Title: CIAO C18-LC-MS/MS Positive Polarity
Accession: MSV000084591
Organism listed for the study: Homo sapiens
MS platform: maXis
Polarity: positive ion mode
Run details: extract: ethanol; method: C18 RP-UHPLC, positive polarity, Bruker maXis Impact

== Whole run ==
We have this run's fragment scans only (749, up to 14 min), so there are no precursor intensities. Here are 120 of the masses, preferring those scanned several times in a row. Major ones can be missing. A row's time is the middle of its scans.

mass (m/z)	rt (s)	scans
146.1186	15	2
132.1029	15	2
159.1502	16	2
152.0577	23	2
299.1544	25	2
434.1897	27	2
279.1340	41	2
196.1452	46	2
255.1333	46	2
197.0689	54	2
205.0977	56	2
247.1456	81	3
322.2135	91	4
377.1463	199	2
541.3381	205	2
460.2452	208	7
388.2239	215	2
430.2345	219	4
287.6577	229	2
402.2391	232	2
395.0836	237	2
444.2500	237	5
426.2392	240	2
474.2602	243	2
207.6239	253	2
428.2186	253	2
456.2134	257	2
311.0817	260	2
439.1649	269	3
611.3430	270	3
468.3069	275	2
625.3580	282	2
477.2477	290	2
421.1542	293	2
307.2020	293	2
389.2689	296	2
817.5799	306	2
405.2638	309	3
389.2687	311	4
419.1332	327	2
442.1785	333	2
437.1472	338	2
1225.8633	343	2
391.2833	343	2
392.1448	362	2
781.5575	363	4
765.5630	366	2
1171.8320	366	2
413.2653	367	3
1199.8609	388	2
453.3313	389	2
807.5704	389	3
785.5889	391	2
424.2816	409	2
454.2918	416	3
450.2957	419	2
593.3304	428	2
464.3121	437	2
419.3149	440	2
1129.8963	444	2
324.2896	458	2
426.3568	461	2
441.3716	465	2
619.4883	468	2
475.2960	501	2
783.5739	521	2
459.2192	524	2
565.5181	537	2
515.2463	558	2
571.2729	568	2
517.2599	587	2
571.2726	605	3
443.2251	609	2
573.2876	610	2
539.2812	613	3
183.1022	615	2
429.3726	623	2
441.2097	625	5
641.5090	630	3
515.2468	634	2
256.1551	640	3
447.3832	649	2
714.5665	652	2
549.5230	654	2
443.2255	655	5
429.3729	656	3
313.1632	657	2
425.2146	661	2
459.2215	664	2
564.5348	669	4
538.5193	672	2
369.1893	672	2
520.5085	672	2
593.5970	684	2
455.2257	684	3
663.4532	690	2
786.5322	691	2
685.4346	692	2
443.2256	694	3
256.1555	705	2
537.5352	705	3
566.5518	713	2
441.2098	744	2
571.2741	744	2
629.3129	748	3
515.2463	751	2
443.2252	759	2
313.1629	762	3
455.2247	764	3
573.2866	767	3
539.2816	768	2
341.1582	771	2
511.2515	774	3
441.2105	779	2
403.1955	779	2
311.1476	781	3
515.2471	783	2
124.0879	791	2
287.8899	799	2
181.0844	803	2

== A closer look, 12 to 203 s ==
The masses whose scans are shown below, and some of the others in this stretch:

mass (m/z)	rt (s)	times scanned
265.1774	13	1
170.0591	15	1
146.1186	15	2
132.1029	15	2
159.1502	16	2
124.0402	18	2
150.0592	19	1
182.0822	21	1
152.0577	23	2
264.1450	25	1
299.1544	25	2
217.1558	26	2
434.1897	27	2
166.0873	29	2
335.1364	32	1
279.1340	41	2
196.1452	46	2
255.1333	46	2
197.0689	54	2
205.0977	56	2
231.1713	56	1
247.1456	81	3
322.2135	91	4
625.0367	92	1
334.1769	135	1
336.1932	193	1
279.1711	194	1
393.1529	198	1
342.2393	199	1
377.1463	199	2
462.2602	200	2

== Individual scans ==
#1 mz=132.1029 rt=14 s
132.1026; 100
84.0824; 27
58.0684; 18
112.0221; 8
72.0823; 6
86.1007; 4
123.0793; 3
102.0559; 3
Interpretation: Composition C6H14NO2+; not identified further. Estimated probability 0.98.
Peak assignments: m/z 72.0823 C4H10N+ loss of C2H4O2; m/z 84.0824 C5H10N+ loss of CH4O2; m/z 102.0559 C4H8NO2+ loss of C2H6; m/z 132.1026 precursor

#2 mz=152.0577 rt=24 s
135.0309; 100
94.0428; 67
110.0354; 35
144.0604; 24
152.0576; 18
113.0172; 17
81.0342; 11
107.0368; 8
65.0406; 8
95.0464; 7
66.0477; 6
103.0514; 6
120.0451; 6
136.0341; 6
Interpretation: Composition C5H6N5O+; not identified further. Estimated probability 0.93. Likely class: Imidazopyrimidines. This scan alone may not settle the call.
Peak assignments: m/z 107.0368 C4H3N4+ loss of CH3NO; m/z 110.0354 C4H4N3O+ loss of CH2N2; m/z 135.0309 C5H3N4O+ loss of NH3; m/z 152.0576 precursor

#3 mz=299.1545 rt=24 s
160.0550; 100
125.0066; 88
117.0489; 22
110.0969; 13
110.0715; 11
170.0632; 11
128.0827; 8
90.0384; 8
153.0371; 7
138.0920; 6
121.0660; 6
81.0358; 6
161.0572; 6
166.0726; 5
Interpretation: C13H23N4O2S+; most likely C13H22N4O2S as [M+H]+. No structure assigned. Estimated probability 0.91. Likely class: Organonitrogen compounds.
Peak assignments: m/z 90.0384 C3H8NS+; m/z 110.0715 C5H8N3+; m/z 110.0969 C7H12N+; m/z 117.0489 C4H9N2S+; m/z 121.0660 C8H9O+; m/z 125.0066 C6H5OS+; m/z 128.0827 C5H10N3O+; m/z 138.0920 C8H12NO+; m/z 153.0371 C8H9OS+; m/z 160.0550 C5H10N3OS+; m/z 170.0632 C8H12NOS+

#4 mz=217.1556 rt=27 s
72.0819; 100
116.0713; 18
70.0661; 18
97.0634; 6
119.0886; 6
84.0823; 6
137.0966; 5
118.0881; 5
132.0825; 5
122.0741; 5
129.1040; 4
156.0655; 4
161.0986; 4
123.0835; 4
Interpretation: C10H21N2O3+; most likely C10H20N2O3 as [M+H]+. No structure assigned. Estimated probability 0.93. Likely class: Carboxylic acids and derivatives.
Chance of each structure for C10H20N2O3 [M+H]+: Valylvaline, CC(C)C(N)C(=O)NC(C(=O)O)C(C)C: 0.16; not listed: 0.84
Peak assignments: m/z 70.0661 C4H8N+; m/z 72.0819 C4H10N+; m/z 84.0823 C5H10N+; m/z 116.0713 C5H10NO2+; m/z 118.0881 C5H12NO2+ loss of C5H9NO; m/z 129.1040 C6H13N2O+ loss of C4H8O2; m/z 132.0825 C9H10N+; m/z 137.0966 C9H13O+

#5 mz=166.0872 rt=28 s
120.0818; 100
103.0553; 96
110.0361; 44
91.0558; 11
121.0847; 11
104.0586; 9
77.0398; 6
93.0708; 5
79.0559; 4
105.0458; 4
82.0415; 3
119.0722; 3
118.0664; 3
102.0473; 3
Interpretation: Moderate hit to Phenylalanine, NC(Cc1ccccc1)C(=O)O; C9H11NO2 as [M+H]+. The formula is firmer than the structure. Class: Organic acids and derivatives > Carboxylic acids and derivatives.
Peak assignments: m/z 79.0559 C6H7+ loss of C3H5NO2; m/z 91.0558 C7H7+ loss of C2H5NO2; m/z 93.0708 C7H9+ loss of C2H3NO2; m/z 103.0553 C8H7+ loss of CH5NO2; m/z 120.0818 C8H10N+ loss of CH2O2

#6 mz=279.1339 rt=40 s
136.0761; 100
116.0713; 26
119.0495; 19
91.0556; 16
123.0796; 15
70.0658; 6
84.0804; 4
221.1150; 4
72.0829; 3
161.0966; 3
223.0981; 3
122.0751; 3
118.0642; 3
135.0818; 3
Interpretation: [M+H]+ of C14H18N2O4. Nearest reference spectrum tyrosyl-proline, NC(Cc1ccc(O)cc1)C(=O)N1CCCC1C(=O)O; the fit is partial, so an isomer is as likely. Belongs to Carboxylic acids and derivatives.
Peak assignments: m/z 70.0658 C4H8N+; m/z 91.0556 C7H7+; m/z 116.0713 C5H10NO2+; m/z 118.0642 C8H8N+; m/z 119.0495 C8H7O+; m/z 136.0761 C8H10NO+

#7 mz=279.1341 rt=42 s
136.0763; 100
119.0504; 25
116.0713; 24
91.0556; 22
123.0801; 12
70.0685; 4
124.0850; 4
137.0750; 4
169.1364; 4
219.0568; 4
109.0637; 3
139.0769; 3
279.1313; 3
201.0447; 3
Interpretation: [M+H]+ of C14H18N2O4: tyrosyl-proline, NC(Cc1ccc(O)cc1)C(=O)N1CCCC1C(=O)O, or an isomer much like it. Estimated probability 0.92. Likely class: Carboxylic acids and derivatives.
Peak assignments: m/z 91.0556 C7H7+; m/z 116.0713 C5H10NO2+; m/z 119.0504 C8H7O+; m/z 136.0763 C8H10NO+

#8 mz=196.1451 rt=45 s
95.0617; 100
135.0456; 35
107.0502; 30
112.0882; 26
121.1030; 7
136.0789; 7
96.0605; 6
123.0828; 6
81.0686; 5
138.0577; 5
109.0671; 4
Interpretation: C10H18N3O+; most likely C10H17N3O as [M+H]+. No structure assigned. Estimated probability 0.96. Likely class: Fatty Acyls.
Peak assignments: m/z 95.0617 C5H7N2+; m/z 107.0502 C7H7O+ loss of C3H11N3; m/z 112.0882 C5H10N3+ loss of C5H8O; m/z 121.1030 C9H13+ loss of CH5N3O

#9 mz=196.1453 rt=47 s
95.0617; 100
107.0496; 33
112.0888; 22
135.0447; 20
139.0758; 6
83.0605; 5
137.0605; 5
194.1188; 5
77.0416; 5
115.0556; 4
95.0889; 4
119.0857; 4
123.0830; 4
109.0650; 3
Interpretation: C10H18N3O+; most likely C10H17N3O as [M+H]+. No structure assigned. Estimated probability 0.95. Likely class: Fatty Acyls.
Peak assignments: m/z 83.0605 C4H7N2+; m/z 95.0617 C5H7N2+; m/z 107.0496 C7H7O+ loss of C3H11N3

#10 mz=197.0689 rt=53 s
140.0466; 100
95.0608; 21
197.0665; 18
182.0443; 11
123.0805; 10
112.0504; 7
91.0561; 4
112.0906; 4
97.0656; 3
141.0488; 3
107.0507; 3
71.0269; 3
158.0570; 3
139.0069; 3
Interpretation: [M+H]+ of C7H8N4O3; best candidate, uncertain: 1,7-dimethyluric acid, Cn1c(=O)[nH]c2[nH]c(=O)n(C)c2c1=O. Estimated probability 0.56. Likely class: Imidazopyrimidines.
Chance of each structure for C7H8N4O3 [M+H]+: 1,7-dimethyluric acid, Cn1c(=O)[nH]c2[nH]c(=O)n(C)c2c1=O: 0.56; 6,8-dihydroxy-3,7-dimethylpurin-2-one, Cn1c(=O)[nH]c(=O)c2c1[nH]c(=O)n2C: 0.03; not listed: 0.41
Peak assignments: m/z 95.0608 C5H7N2+; m/z 112.0504 C4H6N3O+ loss of C3H3NO2; m/z 140.0466 C5H6N3O2+ loss of C2H3NO; m/z 197.0665 precursor

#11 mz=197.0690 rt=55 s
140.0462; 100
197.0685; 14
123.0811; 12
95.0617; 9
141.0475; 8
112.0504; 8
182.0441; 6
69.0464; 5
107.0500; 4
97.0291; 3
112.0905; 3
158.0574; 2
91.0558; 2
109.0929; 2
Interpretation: [M+H]+ of C7H8N4O3; best candidate, uncertain: 1,7-dimethyluric acid, Cn1c(=O)[nH]c2[nH]c(=O)n(C)c2c1=O. Estimated probability 0.56. Likely class: Imidazopyrimidines.
Chance of each structure for C7H8N4O3 [M+H]+: 1,7-dimethyluric acid, Cn1c(=O)[nH]c2[nH]c(=O)n(C)c2c1=O: 0.56; 6,8-dihydroxy-3,7-dimethylpurin-2-one, Cn1c(=O)[nH]c(=O)c2c1[nH]c(=O)n2C: 0.03; not listed: 0.41
Peak assignments: m/z 69.0464 C3H5N2+; m/z 95.0617 C5H7N2+; m/z 112.0504 C4H6N3O+ loss of C3H3NO2; m/z 140.0462 C5H6N3O2+ loss of C2H3NO; m/z 197.0685 precursor

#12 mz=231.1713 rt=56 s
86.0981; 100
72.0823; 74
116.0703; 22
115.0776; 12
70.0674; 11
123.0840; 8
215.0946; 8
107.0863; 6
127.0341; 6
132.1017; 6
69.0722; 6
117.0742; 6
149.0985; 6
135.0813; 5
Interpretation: C11H23N2O3+; most likely C11H22N2O3 as [M+H]+. No structure assigned. Estimated probability 0.90. Likely class: Carboxylic acids and derivatives. This scan alone may not settle the call.
Peak assignments: m/z 72.0823 C4H10N+; m/z 86.0981 C5H12N+; m/z 107.0863 C8H11+; m/z 116.0703 C5H10NO2+; m/z 132.1017 C6H14NO2+ loss of C5H9NO; m/z 135.0813 C9H11O+

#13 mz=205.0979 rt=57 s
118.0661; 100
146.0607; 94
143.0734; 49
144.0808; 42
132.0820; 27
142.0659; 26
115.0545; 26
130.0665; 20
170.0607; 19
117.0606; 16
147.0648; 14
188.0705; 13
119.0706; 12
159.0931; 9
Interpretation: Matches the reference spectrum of Tryptophan. Formula C11H12N2O2, ion [M+H]+, structure c1cccc2c(CC(N)C(=O)O)c[nH]c12. Isomers are not excluded. Belongs to Indoles and derivatives.
Peak assignments: m/z 115.0545 C9H7+ loss of C2H6N2O2; m/z 118.0661 C8H8N+ loss of C3H5NO2; m/z 130.0665 C9H8N+ indolylmethyl (quinolinium); m/z 132.0820 C9H10N+ loss of C2H3NO2; m/z 142.0659 C10H8N+ loss of CH5NO2; m/z 144.0808 C10H10N+ loss of CH3NO2; m/z 146.0607 C9H8NO+ loss of C2H5NO; m/z 159.0931 C10H11N2+ tryptophan immonium; m/z 170.0607 C11H8NO+ loss of H2O + NH3; m/z 188.0705 C11H10NO2+ loss of NH3

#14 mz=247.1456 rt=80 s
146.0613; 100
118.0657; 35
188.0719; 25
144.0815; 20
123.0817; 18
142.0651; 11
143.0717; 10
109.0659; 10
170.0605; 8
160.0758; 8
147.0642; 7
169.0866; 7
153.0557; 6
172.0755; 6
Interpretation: Composition C14H19N2O2+; not identified further. Estimated probability 1.00. Likely class: Carboxylic acids and derivatives.
Peak assignments: m/z 109.0659 C7H9O+; m/z 118.0657 C8H8N+; m/z 142.0651 C10H8N+; m/z 144.0815 C10H10N+; m/z 146.0613 C9H8NO+; m/z 160.0758 C10H10NO+ loss of C4H9NO; m/z 170.0605 C11H8NO+; m/z 172.0755 C11H10NO+ loss of C3H9NO; m/z 188.0719 C11H10NO2+ loss of C3H9N

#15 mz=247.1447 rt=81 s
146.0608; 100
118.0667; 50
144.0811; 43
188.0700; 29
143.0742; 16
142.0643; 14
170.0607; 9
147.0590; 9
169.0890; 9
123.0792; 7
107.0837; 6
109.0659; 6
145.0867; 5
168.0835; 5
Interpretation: Composition C14H19N2O2+; not identified further. Estimated probability 1.00. Likely class: Carboxylic acids and derivatives.
Peak assignments: m/z 109.0659 C7H9O+; m/z 118.0667 C8H8N+; m/z 142.0643 C10H8N+; m/z 144.0811 C10H10N+; m/z 146.0608 C9H8NO+; m/z 170.0607 C11H8NO+; m/z 188.0700 C11H10NO2+ loss of C3H9N

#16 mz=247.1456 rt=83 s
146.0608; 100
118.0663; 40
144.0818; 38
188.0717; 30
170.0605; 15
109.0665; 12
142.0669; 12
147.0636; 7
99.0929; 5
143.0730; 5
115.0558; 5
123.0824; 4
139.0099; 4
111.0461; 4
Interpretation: Composition C14H19N2O2+; not identified further. Estimated probability 1.00. Likely class: Carboxylic acids and derivatives.
Peak assignments: m/z 99.0929 C5H11N2+; m/z 109.0665 C7H9O+; m/z 115.0558 C9H7+; m/z 118.0663 C8H8N+; m/z 142.0669 C10H8N+; m/z 144.0818 C10H10N+; m/z 146.0608 C9H8NO+; m/z 170.0605 C11H8NO+; m/z 188.0717 C11H10NO2+ loss of C3H9N

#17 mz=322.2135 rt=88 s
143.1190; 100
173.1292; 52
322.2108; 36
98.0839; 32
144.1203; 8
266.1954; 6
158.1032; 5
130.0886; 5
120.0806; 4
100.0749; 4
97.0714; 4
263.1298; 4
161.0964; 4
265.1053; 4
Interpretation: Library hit: O-Desarylranolazine; C17H27N3O3; [M+H]+; Cc1cccc(C)c1NC(=O)CN1CCN(CC(O)CO)CC1.
Peak assignments: m/z 100.0749 C5H10NO+; m/z 143.1190 C7H15N2O+; m/z 173.1292 C8H17N2O2+; m/z 322.2108 precursor

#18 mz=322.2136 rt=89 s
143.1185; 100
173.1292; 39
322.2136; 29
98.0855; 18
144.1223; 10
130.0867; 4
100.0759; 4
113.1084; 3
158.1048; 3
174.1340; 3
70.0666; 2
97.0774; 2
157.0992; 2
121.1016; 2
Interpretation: Neutral formula C17H27N3O3 ([M+H]+); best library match O-Desarylranolazine, SMILES Cc1cccc(C)c1NC(=O)CN1CCN(CC(O)CO)CC1.
Peak assignments: m/z 70.0666 C4H8N+; m/z 97.0774 C5H9N2+; m/z 100.0759 C5H10NO+; m/z 113.1084 C6H13N2+; m/z 130.0867 C6H12NO2+; m/z 143.1185 C7H15N2O+; m/z 173.1292 C8H17N2O2+; m/z 322.2136 precursor

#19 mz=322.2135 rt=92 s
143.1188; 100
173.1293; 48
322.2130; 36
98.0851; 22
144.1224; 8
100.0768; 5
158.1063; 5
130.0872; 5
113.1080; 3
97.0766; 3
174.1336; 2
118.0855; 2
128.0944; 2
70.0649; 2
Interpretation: O-Desarylranolazine, C17H27N3O3, [M+H]+, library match (level 2). SMILES Cc1cccc(C)c1NC(=O)CN1CCN(CC(O)CO)CC1 Stereochemistry is not determined.
Peak assignments: m/z 70.0649 C4H8N+; m/z 97.0766 C5H9N2+; m/z 100.0768 C5H10NO+; m/z 113.1080 C6H13N2+; m/z 118.0855 C5H12NO2+; m/z 130.0872 C6H12NO2+; m/z 143.1188 C7H15N2O+; m/z 173.1293 C8H17N2O2+; m/z 322.2130 precursor

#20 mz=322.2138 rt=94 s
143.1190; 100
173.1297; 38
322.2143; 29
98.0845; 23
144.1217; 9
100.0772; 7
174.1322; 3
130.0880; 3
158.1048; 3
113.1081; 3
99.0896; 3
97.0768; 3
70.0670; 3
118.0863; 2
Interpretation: Level 2: O-Desarylranolazine | C17H27N3O3 | [M+H]+ | Cc1cccc(C)c1NC(=O)CN1CCN(CC(O)CO)CC1.
Peak assignments: m/z 97.0768 C5H9N2+; m/z 100.0772 C5H10NO+; m/z 113.1081 C6H13N2+; m/z 118.0863 C5H12NO2+; m/z 130.0880 C6H12NO2+; m/z 143.1190 C7H15N2O+; m/z 173.1297 C8H17N2O2+; m/z 322.2143 precursor

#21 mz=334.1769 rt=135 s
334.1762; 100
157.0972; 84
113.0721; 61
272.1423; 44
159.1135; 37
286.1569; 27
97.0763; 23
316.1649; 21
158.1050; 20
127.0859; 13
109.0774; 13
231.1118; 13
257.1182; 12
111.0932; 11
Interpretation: Ranked ion formulas (unconfirmed): C17H24N3O4+, score 0.32. By mass alone: 113.0721 C5H9N2O+, 111.0932 C6H11N2+, 109.0774 C6H9N2+, 97.0763 C5H9N2+.

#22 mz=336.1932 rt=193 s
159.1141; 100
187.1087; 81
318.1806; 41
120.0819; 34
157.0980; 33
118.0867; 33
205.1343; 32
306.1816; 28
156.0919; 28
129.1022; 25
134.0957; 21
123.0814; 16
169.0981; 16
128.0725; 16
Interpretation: Ranked ion formulas (unconfirmed): C17H26N3O4+, score 0.26. By mass alone: 128.0725 C6H10NO2+, 120.0819 C8H10N+, 118.0867 C5H12NO2+. Often a marker: 120.0819 (phenylalanine immonium); isomers are possible.

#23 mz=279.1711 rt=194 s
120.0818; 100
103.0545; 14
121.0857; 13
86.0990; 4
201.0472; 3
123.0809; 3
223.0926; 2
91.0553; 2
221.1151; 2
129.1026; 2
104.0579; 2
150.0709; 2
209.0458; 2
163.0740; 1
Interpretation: C15H23N2O3+; most likely C15H22N2O3 as [M+H]+. No structure assigned. Estimated probability 0.98. Likely class: Carboxylic acids and derivatives.
Chance of each structure for C15H22N2O3 [M+H]+: H-Phe-Leu-OH, CC(C)CC(NC(=O)C(N)Cc1ccccc1)C(=O)O: 0.13; H-Ile-Phe, CCC(C)C(N)C(=O)NC(Cc1ccccc1)C(=O)O: 0.04; Phenylalanylisoleucine, CCC(C)C(NC(=O)C(N)Cc1ccccc1)C(=O)O: 0.04; not listed: 0.79
Peak assignments: m/z 103.0545 C8H7+; m/z 120.0818 C8H10N+

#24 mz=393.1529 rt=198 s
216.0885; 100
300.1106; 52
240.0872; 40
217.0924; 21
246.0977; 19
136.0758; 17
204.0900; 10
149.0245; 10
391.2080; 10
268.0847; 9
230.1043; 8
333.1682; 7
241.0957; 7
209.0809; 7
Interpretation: [M+H]+ of C16H20N6O6; best candidate, uncertain: COC(=O)NC(C(=O)OC)C(O)Cc1c(C)nc2n(C)c3nc[nH]c3c(=O)n12. Estimated probability 0.63. Likely class: Carboxylic acids and derivatives.
Chance of each structure for C16H20N6O6 [M+H]+: COC(=O)NC(C(=O)OC)C(O)Cc1c(C)nc2n(C)c3nc[nH]c3c(=O)n12: 0.63; COC(=O)NC(CC(O)c1c(C)nc2n(C)c3nc[nH]c3c(=O)n12)C(=O)OC (in silico): 0.03; not listed: 0.34
Peak assignments: m/z 136.0758 C8H10NO+; m/z 149.0245 C8H5O3+; m/z 300.1106 C14H14N5O3+ loss of C2H7NO3

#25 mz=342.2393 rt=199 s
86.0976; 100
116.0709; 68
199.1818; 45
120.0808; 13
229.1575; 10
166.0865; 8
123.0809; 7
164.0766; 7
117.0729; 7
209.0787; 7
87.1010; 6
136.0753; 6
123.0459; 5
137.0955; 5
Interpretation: Tentatively Ile-Ile-Pro, CCC(C)C(N)C(=O)NC(C(=O)N1CCCC1C(=O)O)C(C)CC or a related isomer (C17H31N3O4, [M+H]+). Estimated probability 0.52. Likely class: Carboxylic acids and derivatives.
Chance of each structure for C17H31N3O4 [M+H]+: Ile-Ile-Pro, CCC(C)C(N)C(=O)NC(C(=O)N1CCCC1C(=O)O)C(C)CC: 0.24; Ile-Leu-Pro, CCC(C)C(N)C(=O)NC(CC(C)C)C(=O)N1CCCC1C(=O)O: 0.08; Leu-Ile-Pro, CCC(C)C(NC(=O)C(N)CC(C)C)C(=O)N1CCCC1C(=O)O: 0.05; Leu-Leu-Pro, CC(C)CC(N)C(=O)NC(CC(C)C)C(=O)N1CCCC1C(=O)O: 0.05; not listed: 0.58
Peak assignments: m/z 86.0976 C5H12N+; m/z 116.0709 C5H10NO2+; m/z 120.0808 C8H10N+; m/z 136.0753 C8H10NO+; m/z 166.0865 C9H12NO2+; m/z 199.1818 C11H23N2O+

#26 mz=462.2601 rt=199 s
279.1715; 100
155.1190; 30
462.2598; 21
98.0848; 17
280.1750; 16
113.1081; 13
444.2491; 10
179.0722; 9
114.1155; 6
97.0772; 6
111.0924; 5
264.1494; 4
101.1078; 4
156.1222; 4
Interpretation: Ranked ion formulas (unconfirmed): C24H36N3O6+, score 0.44. Mass differences fit H2O to 444.2491. By mass alone: 113.1081 C6H13N2+, 111.0924 C6H11N2+, 97.0772 C5H9N2+.

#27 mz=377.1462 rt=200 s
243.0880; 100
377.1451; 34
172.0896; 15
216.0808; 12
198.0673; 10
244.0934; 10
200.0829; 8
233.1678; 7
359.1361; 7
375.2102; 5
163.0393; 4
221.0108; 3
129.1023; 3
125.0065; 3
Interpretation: C17H20N4O6, seen as [M+H]+; assigned to Riboflavin, Cc1cc2nc3c(=O)[nH]c(=O)nc-3n(CC(O)C(O)C(O)CO)c2cc1C. Estimated probability 0.92. Likely class: Pteridines and derivatives.
Chance of each structure for C17H20N4O6 [M+H]+: Riboflavin, Cc1cc2nc3c(=O)[nH]c(=O)nc-3n(CC(O)C(O)C(O)CO)c2cc1C: 0.92; not listed: 0.08
Peak assignments: m/z 198.0673 C11H8N3O+; m/z 200.0829 C11H10N3O+; m/z 216.0808 C16H10N+; m/z 233.1678 C14H21N2O+; m/z 359.1361 C17H19N4O5+ loss of H2O; m/z 377.1451 precursor

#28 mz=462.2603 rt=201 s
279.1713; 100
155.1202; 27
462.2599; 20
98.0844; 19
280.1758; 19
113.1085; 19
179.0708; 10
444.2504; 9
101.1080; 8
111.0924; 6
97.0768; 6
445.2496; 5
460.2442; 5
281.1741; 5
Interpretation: Ranked ion formulas (unconfirmed): C24H36N3O6+, score 0.40. By mass alone: 113.1085 C6H13N2+, 111.0924 C6H11N2+, 101.1080 C5H13N2+, 97.0768 C5H9N2+.

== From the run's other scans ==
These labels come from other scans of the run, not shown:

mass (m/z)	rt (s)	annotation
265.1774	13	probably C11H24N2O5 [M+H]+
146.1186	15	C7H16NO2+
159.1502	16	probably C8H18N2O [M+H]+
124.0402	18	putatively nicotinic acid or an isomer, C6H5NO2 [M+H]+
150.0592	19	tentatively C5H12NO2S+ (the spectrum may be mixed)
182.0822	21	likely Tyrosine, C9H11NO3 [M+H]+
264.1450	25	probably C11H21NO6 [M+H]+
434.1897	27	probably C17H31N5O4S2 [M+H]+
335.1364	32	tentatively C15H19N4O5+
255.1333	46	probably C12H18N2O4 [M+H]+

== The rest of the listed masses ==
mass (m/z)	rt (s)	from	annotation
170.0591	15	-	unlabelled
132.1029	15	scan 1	C6H14NO2+
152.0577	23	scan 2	probably C5H6N5O+
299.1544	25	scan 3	probably C13H22N4O2S [M+H]+
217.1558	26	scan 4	probably C10H20N2O3 [M+H]+
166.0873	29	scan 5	tentatively Phenylalanine or an isomer, C9H11NO2 [M+H]+
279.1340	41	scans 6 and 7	tyrosyl-proline or an isomer, C14H18N2O4 [M+H]+
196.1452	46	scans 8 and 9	probably C10H17N3O [M+H]+
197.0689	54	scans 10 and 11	tentatively 1,7-dimethyluric acid, C7H8N4O3 [M+H]+
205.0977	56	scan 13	putatively Tryptophan, C11H12N2O2 [M+H]+
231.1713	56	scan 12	probably C11H22N2O3 [M+H]+
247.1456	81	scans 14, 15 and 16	C14H19N2O2+
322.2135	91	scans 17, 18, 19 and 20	putatively O-Desarylranolazine, C17H27N3O3 [M+H]+
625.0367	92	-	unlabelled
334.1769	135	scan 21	unlabelled
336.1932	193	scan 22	unlabelled
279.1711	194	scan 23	probably C15H22N2O3 [M+H]+
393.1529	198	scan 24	tentatively COC(=O)NC(C(=O)OC)C(O)Cc1c(C)nc2n(C)c3nc[nH]c3c(=O)n12, C16H20N6O6 [M+H]+
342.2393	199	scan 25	tentatively Ile-Ile-Pro or an isomer, C17H31N3O4 [M+H]+
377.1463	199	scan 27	Riboflavin, C17H20N4O6 [M+H]+
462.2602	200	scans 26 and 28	unlabelled